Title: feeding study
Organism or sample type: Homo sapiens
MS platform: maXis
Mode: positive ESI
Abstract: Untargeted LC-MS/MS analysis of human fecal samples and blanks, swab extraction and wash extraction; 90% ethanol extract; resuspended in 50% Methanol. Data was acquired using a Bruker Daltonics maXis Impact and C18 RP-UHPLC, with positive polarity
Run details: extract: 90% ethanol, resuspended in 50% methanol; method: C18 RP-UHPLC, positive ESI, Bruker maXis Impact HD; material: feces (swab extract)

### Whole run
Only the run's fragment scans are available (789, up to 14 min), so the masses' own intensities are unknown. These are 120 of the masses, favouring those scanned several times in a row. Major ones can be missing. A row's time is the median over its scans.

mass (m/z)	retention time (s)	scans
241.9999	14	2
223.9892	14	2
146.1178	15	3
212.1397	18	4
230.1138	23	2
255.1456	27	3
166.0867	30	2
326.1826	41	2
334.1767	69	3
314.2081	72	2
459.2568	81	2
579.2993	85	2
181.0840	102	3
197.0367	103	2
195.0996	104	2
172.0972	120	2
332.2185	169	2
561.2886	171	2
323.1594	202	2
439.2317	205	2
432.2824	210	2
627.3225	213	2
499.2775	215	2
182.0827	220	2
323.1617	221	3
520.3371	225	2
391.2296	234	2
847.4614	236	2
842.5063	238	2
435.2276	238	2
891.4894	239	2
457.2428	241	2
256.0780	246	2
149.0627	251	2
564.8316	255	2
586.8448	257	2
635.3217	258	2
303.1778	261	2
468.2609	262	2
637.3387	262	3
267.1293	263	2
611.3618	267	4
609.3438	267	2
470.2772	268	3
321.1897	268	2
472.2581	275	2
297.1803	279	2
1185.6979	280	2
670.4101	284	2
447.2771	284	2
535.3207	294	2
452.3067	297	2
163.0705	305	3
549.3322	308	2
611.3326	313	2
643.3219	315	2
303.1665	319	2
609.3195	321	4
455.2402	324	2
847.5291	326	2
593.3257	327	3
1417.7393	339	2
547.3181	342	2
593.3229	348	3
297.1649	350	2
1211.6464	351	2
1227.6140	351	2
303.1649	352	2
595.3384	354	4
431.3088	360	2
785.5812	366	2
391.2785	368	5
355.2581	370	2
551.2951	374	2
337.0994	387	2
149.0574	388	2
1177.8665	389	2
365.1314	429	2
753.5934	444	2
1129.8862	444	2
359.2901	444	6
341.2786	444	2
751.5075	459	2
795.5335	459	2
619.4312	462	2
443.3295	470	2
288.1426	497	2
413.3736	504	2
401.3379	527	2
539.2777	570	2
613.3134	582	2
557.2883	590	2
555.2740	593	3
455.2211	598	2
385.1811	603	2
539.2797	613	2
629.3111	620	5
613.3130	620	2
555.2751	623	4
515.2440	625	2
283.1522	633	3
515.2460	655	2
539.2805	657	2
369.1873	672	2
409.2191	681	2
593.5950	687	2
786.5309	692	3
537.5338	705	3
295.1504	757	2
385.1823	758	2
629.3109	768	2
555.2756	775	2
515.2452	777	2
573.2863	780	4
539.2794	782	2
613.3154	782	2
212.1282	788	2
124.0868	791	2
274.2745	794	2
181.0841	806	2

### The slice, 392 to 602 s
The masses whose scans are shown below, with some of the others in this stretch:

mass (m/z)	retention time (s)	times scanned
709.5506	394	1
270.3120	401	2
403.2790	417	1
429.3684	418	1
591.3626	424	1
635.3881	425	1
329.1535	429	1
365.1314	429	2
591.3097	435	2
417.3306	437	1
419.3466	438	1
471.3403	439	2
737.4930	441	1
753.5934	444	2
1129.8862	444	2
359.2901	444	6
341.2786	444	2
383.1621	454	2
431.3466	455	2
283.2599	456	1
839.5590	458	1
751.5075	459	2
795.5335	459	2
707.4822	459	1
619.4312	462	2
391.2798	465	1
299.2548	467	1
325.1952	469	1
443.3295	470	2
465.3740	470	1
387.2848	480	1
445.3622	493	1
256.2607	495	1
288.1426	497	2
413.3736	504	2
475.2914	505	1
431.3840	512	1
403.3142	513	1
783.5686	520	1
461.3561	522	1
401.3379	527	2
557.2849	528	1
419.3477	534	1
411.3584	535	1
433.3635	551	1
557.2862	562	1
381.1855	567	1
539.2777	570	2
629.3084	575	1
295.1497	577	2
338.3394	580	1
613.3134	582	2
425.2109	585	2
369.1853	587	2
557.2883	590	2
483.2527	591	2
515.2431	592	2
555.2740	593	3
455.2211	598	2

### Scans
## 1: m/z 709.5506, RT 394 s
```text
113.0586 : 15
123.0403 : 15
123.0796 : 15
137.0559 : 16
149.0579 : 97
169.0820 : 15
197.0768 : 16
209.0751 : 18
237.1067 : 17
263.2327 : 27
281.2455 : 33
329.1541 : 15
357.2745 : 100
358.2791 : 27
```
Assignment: No formula scored well. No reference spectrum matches.

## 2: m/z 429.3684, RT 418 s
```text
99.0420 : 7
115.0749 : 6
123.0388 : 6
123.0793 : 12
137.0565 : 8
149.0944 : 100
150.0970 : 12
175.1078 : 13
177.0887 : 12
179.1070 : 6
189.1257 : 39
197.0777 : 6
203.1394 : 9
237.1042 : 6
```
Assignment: Ion formula probably C29H49O2+. A better scan would help confirm this. Estimated probability 0.85.
Chance of each structure for C29H48O2 [M+H]+: CC(C)=CCCC(C)CCCC(C)CCCC1(C)CCc2c(C)c(O)c(C)c(C)c2O1, p=7% | Cc1cc(C)c2c(c1C)OC(C)(CCCC(C)CCCC(C)CCCC1(C)CO1)CC2 (in silico), p=4% | Cc1cc(C)c2c(c1C)OC(C)(CCCC(C)CCCC(C)CCCC(C)C=O)CC2 (in silico), p=3% | not listed, p=86%
Fragment ions: 115.0749 = C6H11O2+ | 149.0944 = C10H13O+ | 179.1070 = C11H15O2+ | 189.1257 = C13H17O+

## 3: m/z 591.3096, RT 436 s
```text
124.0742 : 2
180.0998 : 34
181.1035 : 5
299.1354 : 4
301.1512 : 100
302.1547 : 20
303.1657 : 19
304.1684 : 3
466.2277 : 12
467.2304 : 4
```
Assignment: Ion formula probably C33H41N4O6+. What was isolated is the M+2 isotope of that ion. Estimated probability 0.56.

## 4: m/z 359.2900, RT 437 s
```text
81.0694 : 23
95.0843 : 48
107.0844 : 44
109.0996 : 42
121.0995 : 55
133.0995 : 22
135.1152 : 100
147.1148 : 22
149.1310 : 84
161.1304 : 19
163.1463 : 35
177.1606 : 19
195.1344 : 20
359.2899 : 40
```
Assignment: Tentative formulas, best first: C19H39N2O4+ 0.28. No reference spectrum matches.

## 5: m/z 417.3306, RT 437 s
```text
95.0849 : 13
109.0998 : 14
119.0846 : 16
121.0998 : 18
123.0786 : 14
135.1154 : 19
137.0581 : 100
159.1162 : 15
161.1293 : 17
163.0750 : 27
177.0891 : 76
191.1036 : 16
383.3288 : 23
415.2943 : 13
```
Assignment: Tentative formulas, best first: C22H45N2O5+ 0.20. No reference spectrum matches.

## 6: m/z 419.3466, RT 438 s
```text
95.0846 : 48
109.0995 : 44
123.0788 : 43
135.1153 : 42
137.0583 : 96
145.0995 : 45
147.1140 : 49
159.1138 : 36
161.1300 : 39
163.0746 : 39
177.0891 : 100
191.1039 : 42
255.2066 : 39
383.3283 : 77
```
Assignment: Losses from the precursor: 2 H2O to 383.3283. No formula scored well. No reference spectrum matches.

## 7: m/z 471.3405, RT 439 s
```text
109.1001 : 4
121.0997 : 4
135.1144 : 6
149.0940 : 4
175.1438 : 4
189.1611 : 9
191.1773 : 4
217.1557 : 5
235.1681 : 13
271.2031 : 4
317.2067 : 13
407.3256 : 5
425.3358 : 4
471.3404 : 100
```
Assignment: Losses from the precursor: CH2O2 to 425.3358, CH2O2 + H2O to 407.3256. Tentative formulas, best first: C25H47N2O6+ 0.47. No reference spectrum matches.

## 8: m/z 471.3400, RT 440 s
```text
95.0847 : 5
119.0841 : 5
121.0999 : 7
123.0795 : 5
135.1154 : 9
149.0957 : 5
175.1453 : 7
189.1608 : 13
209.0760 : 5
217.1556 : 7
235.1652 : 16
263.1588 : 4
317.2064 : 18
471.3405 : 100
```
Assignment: Tentative formulas, best first: C25H47N2O6+ 0.24. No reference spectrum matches.

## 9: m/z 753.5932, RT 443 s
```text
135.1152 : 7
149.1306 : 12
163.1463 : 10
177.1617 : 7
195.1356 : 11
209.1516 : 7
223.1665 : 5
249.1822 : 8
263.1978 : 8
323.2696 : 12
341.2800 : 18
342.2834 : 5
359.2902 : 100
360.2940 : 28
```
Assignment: Ion formula probably C48H79O6+. What was isolated is the M+2 isotope of that ion.

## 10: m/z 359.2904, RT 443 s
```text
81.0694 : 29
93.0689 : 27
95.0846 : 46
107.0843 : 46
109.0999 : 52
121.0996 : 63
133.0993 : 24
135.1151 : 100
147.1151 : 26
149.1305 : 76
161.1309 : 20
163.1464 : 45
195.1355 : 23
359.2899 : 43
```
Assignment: Ion formula probably C24H39O2+. This ion alone may not settle the call. Estimated probability 0.87.
Fragment ions: 81.0694 = C6H9+ | 93.0689 = C7H9+ | 95.0846 = C7H11+ | 107.0843 = C8H11+ | 109.0999 = C8H13+ | 121.0996 = C9H13+ | 147.1151 = C11H15+ | 161.1309 = C12H17+ | 163.1464 = C12H19+

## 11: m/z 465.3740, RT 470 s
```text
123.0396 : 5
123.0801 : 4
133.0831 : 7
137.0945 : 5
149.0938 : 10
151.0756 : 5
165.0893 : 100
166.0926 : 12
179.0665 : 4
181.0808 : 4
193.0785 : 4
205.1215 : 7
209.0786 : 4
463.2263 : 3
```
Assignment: Ion formula probably C25H53O7+. A better scan would help confirm this. Estimated probability 0.66.
Chance of each structure for C25H52O7 [M+H]+: CCCCCCCCCCCCCOCCOCCOCCOCCOCCOCCO, p=31% | CC(C)CCCCCCCCCCOCCOCCOCCOCCOCCOCCO, p=3% | not listed, p=66%
Fragment ions: 137.0945 = C9H13O+ | 151.0756 = C9H11O2+ | 165.0893 = C10H13O2+ | 205.1215 = C13H17O2+

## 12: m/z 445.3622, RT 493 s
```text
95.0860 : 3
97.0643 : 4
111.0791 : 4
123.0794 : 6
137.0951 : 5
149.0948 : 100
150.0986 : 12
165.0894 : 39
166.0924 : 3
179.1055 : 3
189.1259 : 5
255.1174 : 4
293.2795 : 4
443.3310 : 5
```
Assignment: Tentative formulas, best first: C24H49N2O5+ 0.31. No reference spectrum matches.

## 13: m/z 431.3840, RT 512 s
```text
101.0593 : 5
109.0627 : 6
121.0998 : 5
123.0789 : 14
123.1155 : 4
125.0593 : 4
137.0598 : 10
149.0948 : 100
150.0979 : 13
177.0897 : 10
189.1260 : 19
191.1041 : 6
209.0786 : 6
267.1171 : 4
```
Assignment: Tentative formulas, best first: C29H51O2+ 0.21. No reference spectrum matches.

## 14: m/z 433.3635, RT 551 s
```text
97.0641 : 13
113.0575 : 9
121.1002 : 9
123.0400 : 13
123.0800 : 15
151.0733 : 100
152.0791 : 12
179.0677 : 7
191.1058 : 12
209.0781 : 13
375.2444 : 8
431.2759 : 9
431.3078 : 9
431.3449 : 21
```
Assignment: Ion formula probably C28H49O3+. A better scan would help confirm this. Some main peaks are unassigned, so the spectrum may be mixed.

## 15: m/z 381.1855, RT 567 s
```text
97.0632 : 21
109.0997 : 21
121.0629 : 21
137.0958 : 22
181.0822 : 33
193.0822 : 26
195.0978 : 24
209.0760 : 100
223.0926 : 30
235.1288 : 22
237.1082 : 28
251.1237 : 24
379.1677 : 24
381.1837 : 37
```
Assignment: C18H30NaO7+; most likely C18H30O7 as [M+Na]+. No structure assigned. A better scan would help confirm this. Estimated probability 0.87.
Fragment ions: 121.0629 = C6H10NaO+ | 137.0958 = C9H13O+ | 181.0822 = C8H14NaO3+ | 193.0822 = C9H14NaO3+ | 195.0978 = C9H16NaO3+ | 223.0926 = C10H16NaO4+ | 235.1288 = C12H20NaO3+ | 237.1082 = C11H18NaO4+ | 251.1237 = C12H20NaO4+

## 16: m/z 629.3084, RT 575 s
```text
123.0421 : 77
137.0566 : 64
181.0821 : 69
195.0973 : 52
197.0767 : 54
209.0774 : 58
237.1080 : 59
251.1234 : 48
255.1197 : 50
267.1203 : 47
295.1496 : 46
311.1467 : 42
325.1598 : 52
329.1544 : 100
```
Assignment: Tentative formulas, best first: C36H46NaO8+ 0.14. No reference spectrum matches.

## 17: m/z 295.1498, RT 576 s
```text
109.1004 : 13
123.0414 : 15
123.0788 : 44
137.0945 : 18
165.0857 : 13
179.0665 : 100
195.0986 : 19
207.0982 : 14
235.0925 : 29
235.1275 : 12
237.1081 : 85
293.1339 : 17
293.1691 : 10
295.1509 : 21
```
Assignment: Ion formula probably C12H19N6O3+. The call may need more than this one scan. Estimated probability 0.54.
Chance of each structure for C12H18N6O3 [M+H]+: Puromycin aminonucleoside, CN(C)c1ncnc2c1ncn2C1OC(CO)C(N)C1O, p=37% | not listed, p=63%
Fragment ions: 109.1004 = C8H13+ | 179.0665 = C6H7N6O+ | 195.0986 = C7H11N6O+ | 207.0982 = C8H11N6O+ | 235.0925 = C9H11N6O2+ | 237.1081 = C9H13N6O2+ | 295.1509 = C12H19N6O3+ (precursor)

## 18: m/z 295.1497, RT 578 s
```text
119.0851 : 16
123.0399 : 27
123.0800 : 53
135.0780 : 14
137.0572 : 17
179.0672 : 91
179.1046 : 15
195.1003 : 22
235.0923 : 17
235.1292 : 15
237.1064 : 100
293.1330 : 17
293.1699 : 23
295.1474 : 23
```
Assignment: Ion formula probably C14H24NaO5+. May be an in-source fragment. Estimated probability 0.58.
Fragment ions: 119.0851 = C9H11+ | 135.0780 = C7H12NaO+ | 137.0572 = C6H10NaO2+ | 179.0672 = C8H12NaO3+ | 179.1046 = C9H16NaO2+ | 235.0923 = C11H16NaO4+ | 235.1292 = C12H20NaO3+

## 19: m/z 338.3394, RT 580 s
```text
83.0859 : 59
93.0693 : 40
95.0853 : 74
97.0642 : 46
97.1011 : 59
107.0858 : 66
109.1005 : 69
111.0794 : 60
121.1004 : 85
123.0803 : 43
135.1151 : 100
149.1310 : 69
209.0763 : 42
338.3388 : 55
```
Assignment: Tentatively the lipid FA 22:1 amide (C22H43NO, [M+H]+). Estimated probability 0.53.
Fragment ions: 83.0859 = C6H11+ | 93.0693 = C7H9+ | 95.0853 = C7H11+ | 97.0642 = C6H9O+ | 97.1011 = C7H13+ | 107.0858 = C8H11+ | 109.1005 = C8H13+ | 111.0794 = C7H11O+ | 121.1004 = C9H13+ | 149.1310 = C11H17+ | 338.3388 = C22H44NO+ (precursor)

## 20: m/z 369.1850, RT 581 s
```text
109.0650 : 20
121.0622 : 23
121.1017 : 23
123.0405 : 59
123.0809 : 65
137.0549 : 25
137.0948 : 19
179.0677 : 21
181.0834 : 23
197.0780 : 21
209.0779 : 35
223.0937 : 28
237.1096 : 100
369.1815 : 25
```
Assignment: Ion formula probably C17H30NaO7+. A better scan would help confirm this. Estimated probability 0.76.
Fragment ions: 109.0650 = C7H9O+ | 121.0622 = C6H10NaO+ | 121.1017 = C9H13+ | 123.0405 = C5H8NaO2+ | 179.0677 = C8H12NaO3+ | 181.0834 = C8H14NaO3+ | 197.0780 = C8H14NaO4+ | 209.0779 = C9H14NaO4+ | 223.0937 = C10H16NaO4+ | 237.1096 = C11H18NaO4+

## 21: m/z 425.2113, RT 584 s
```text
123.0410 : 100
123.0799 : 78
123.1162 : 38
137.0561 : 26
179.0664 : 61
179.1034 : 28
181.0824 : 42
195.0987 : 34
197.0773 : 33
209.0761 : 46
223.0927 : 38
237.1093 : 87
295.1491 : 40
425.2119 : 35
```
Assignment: C20H34NaO8+; most likely C20H34O8 as [M+Na]+. No structure assigned. A better scan would help confirm this. Estimated probability 0.73.
Fragment ions: 123.0410 = C5H8NaO2+ | 123.1162 = C9H15+ | 137.0561 = C6H10NaO2+ | 179.0664 = C8H12NaO3+ | 179.1034 = C9H16NaO2+ | 181.0824 = C8H14NaO3+ | 195.0987 = C9H16NaO3+ | 197.0773 = C8H14NaO4+ | 223.0927 = C10H16NaO4+ | 237.1093 = C11H18NaO4+ | 295.1491 = C14H24NaO5+ | 425.2119 = C20H34NaO8+ (precursor)

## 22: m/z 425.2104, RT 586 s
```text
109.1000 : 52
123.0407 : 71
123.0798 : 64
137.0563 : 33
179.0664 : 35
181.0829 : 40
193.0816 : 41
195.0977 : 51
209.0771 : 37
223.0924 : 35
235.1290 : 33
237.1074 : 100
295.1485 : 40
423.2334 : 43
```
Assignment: Ion formula probably C20H34NaO8+. A better scan would help confirm this. Estimated probability 0.67.
Fragment ions: 123.0407 = C5H8NaO2+ | 137.0563 = C6H10NaO2+ | 179.0664 = C8H12NaO3+ | 181.0829 = C8H14NaO3+ | 193.0816 = C9H14NaO3+ | 195.0977 = C9H16NaO3+ | 209.0771 = C9H14NaO4+ | 223.0924 = C10H16NaO4+ | 235.1290 = C12H20NaO3+ | 237.1074 = C11H18NaO4+ | 295.1485 = C14H24NaO5+

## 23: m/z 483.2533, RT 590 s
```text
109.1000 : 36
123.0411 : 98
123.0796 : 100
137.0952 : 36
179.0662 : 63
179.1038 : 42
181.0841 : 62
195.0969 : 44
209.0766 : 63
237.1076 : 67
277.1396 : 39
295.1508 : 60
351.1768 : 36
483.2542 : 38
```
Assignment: No formula scored well. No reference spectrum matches.

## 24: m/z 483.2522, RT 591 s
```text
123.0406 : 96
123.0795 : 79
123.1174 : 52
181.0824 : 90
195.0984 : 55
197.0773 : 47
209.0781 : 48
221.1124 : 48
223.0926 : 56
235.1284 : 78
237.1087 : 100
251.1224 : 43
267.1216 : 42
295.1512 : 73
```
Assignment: Low-mass fragments fit 123.1174 C9H15+. No formula scored well. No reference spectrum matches.

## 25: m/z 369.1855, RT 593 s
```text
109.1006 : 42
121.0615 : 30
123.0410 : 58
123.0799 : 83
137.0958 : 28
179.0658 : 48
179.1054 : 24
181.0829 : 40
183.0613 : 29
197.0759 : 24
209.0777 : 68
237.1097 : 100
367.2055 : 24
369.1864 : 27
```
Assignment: C17H30NaO7+; most likely C17H30O7 as [M+Na]+. No structure assigned. A better scan would help confirm this. Estimated probability 0.81.
Fragment ions: 109.1006 = C8H13+ | 121.0615 = C6H10NaO+ | 123.0410 = C5H8NaO2+ | 137.0958 = C9H13O+ | 181.0829 = C8H14NaO3+ | 183.0613 = C7H12NaO4+ | 209.0777 = C9H14NaO4+ | 237.1097 = C11H18NaO4+ | 369.1864 = C17H30NaO7+ (precursor)

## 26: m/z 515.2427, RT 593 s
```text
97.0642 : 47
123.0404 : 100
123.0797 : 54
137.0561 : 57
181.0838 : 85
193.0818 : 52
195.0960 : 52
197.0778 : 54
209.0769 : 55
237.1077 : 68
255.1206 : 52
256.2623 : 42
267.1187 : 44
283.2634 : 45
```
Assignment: Ion formula probably C21H35N6O9+. The call may need more than this one scan. Estimated probability 0.54.
Fragment ions: 97.0642 = C6H9O+

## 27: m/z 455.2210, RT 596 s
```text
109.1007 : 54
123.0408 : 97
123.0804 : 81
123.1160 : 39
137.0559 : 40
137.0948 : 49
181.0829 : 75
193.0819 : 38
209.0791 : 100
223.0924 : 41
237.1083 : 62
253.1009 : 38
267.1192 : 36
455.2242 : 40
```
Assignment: Ion formula probably C21H36NaO9+. A better scan would help confirm this. Estimated probability 0.60.
Fragment ions: 109.1007 = C8H13+ | 123.0408 = C5H8NaO2+ | 137.0559 = C6H10NaO2+ | 181.0829 = C8H14NaO3+ | 193.0819 = C9H14NaO3+ | 223.0924 = C10H16NaO4+ | 237.1083 = C11H18NaO4+ | 267.1192 = C12H20NaO5+ | 455.2242 = C21H36NaO9+ (precursor)

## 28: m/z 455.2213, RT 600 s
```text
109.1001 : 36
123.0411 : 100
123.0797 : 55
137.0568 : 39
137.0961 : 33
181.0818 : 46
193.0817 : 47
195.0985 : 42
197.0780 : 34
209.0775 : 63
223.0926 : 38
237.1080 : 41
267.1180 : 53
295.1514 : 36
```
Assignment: C21H36NaO9+; most likely C21H36O9 as [M+Na]+. No structure assigned. A better scan would help confirm this. Estimated probability 0.81.
Fragment ions: 123.0411 = C5H8NaO2+ | 137.0568 = C6H10NaO2+ | 137.0961 = C9H13O+ | 181.0818 = C8H14NaO3+ | 193.0817 = C9H14NaO3+ | 195.0985 = C9H16NaO3+ | 197.0780 = C8H14NaO4+ | 209.0775 = C9H14NaO4+ | 223.0926 = C10H16NaO4+ | 237.1080 = C11H18NaO4+ | 267.1180 = C12H20NaO5+

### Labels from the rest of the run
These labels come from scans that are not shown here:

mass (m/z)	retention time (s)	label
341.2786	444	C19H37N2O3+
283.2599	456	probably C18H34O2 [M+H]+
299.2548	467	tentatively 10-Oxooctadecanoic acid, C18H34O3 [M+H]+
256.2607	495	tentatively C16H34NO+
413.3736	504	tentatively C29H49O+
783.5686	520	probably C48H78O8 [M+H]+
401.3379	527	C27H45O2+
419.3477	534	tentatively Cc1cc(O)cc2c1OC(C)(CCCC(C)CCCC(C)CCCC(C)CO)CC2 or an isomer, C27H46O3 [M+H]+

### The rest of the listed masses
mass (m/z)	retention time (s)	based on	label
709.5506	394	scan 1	not assigned
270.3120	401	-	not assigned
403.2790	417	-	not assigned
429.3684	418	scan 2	tentatively C29H49O2+
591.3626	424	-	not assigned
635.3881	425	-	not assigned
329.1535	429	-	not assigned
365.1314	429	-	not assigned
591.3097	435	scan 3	perhaps an isotope peak of C33H41N4O6+
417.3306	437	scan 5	not assigned
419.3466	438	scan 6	not assigned
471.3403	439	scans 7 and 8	not assigned
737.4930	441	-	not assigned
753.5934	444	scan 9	perhaps an isotope peak of C48H79O6+
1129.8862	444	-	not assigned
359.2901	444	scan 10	tentatively C24H39O2+
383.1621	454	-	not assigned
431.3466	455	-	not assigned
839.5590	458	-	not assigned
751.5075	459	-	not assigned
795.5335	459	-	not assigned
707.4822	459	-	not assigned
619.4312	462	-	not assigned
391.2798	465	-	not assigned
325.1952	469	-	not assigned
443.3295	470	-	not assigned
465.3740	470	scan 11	tentatively C25H53O7+
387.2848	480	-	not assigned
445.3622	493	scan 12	not assigned
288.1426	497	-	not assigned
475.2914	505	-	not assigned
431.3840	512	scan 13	not assigned
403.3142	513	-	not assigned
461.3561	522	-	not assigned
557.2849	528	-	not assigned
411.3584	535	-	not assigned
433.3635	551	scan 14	tentatively C28H49O3+ (the spectrum may be mixed)
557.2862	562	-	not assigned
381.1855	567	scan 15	probably C18H30O7 [M+Na]+
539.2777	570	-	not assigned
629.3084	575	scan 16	not assigned
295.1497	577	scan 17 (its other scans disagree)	tentatively C12H19N6O3+
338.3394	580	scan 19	tentatively FA 22:1 amide, C22H43NO [M+H]+, usually a lab contaminant
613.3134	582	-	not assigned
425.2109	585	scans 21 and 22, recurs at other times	probably C20H34O8 [M+Na]+ (perhaps background, or a peak's tail)
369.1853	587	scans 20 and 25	probably C17H30O7 [M+Na]+
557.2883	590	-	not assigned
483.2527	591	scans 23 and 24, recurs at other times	not assigned (perhaps background, or a peak's tail)
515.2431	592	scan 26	tentatively C21H35N6O9+
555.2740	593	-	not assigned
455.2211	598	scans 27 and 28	probably C21H36O9 [M+Na]+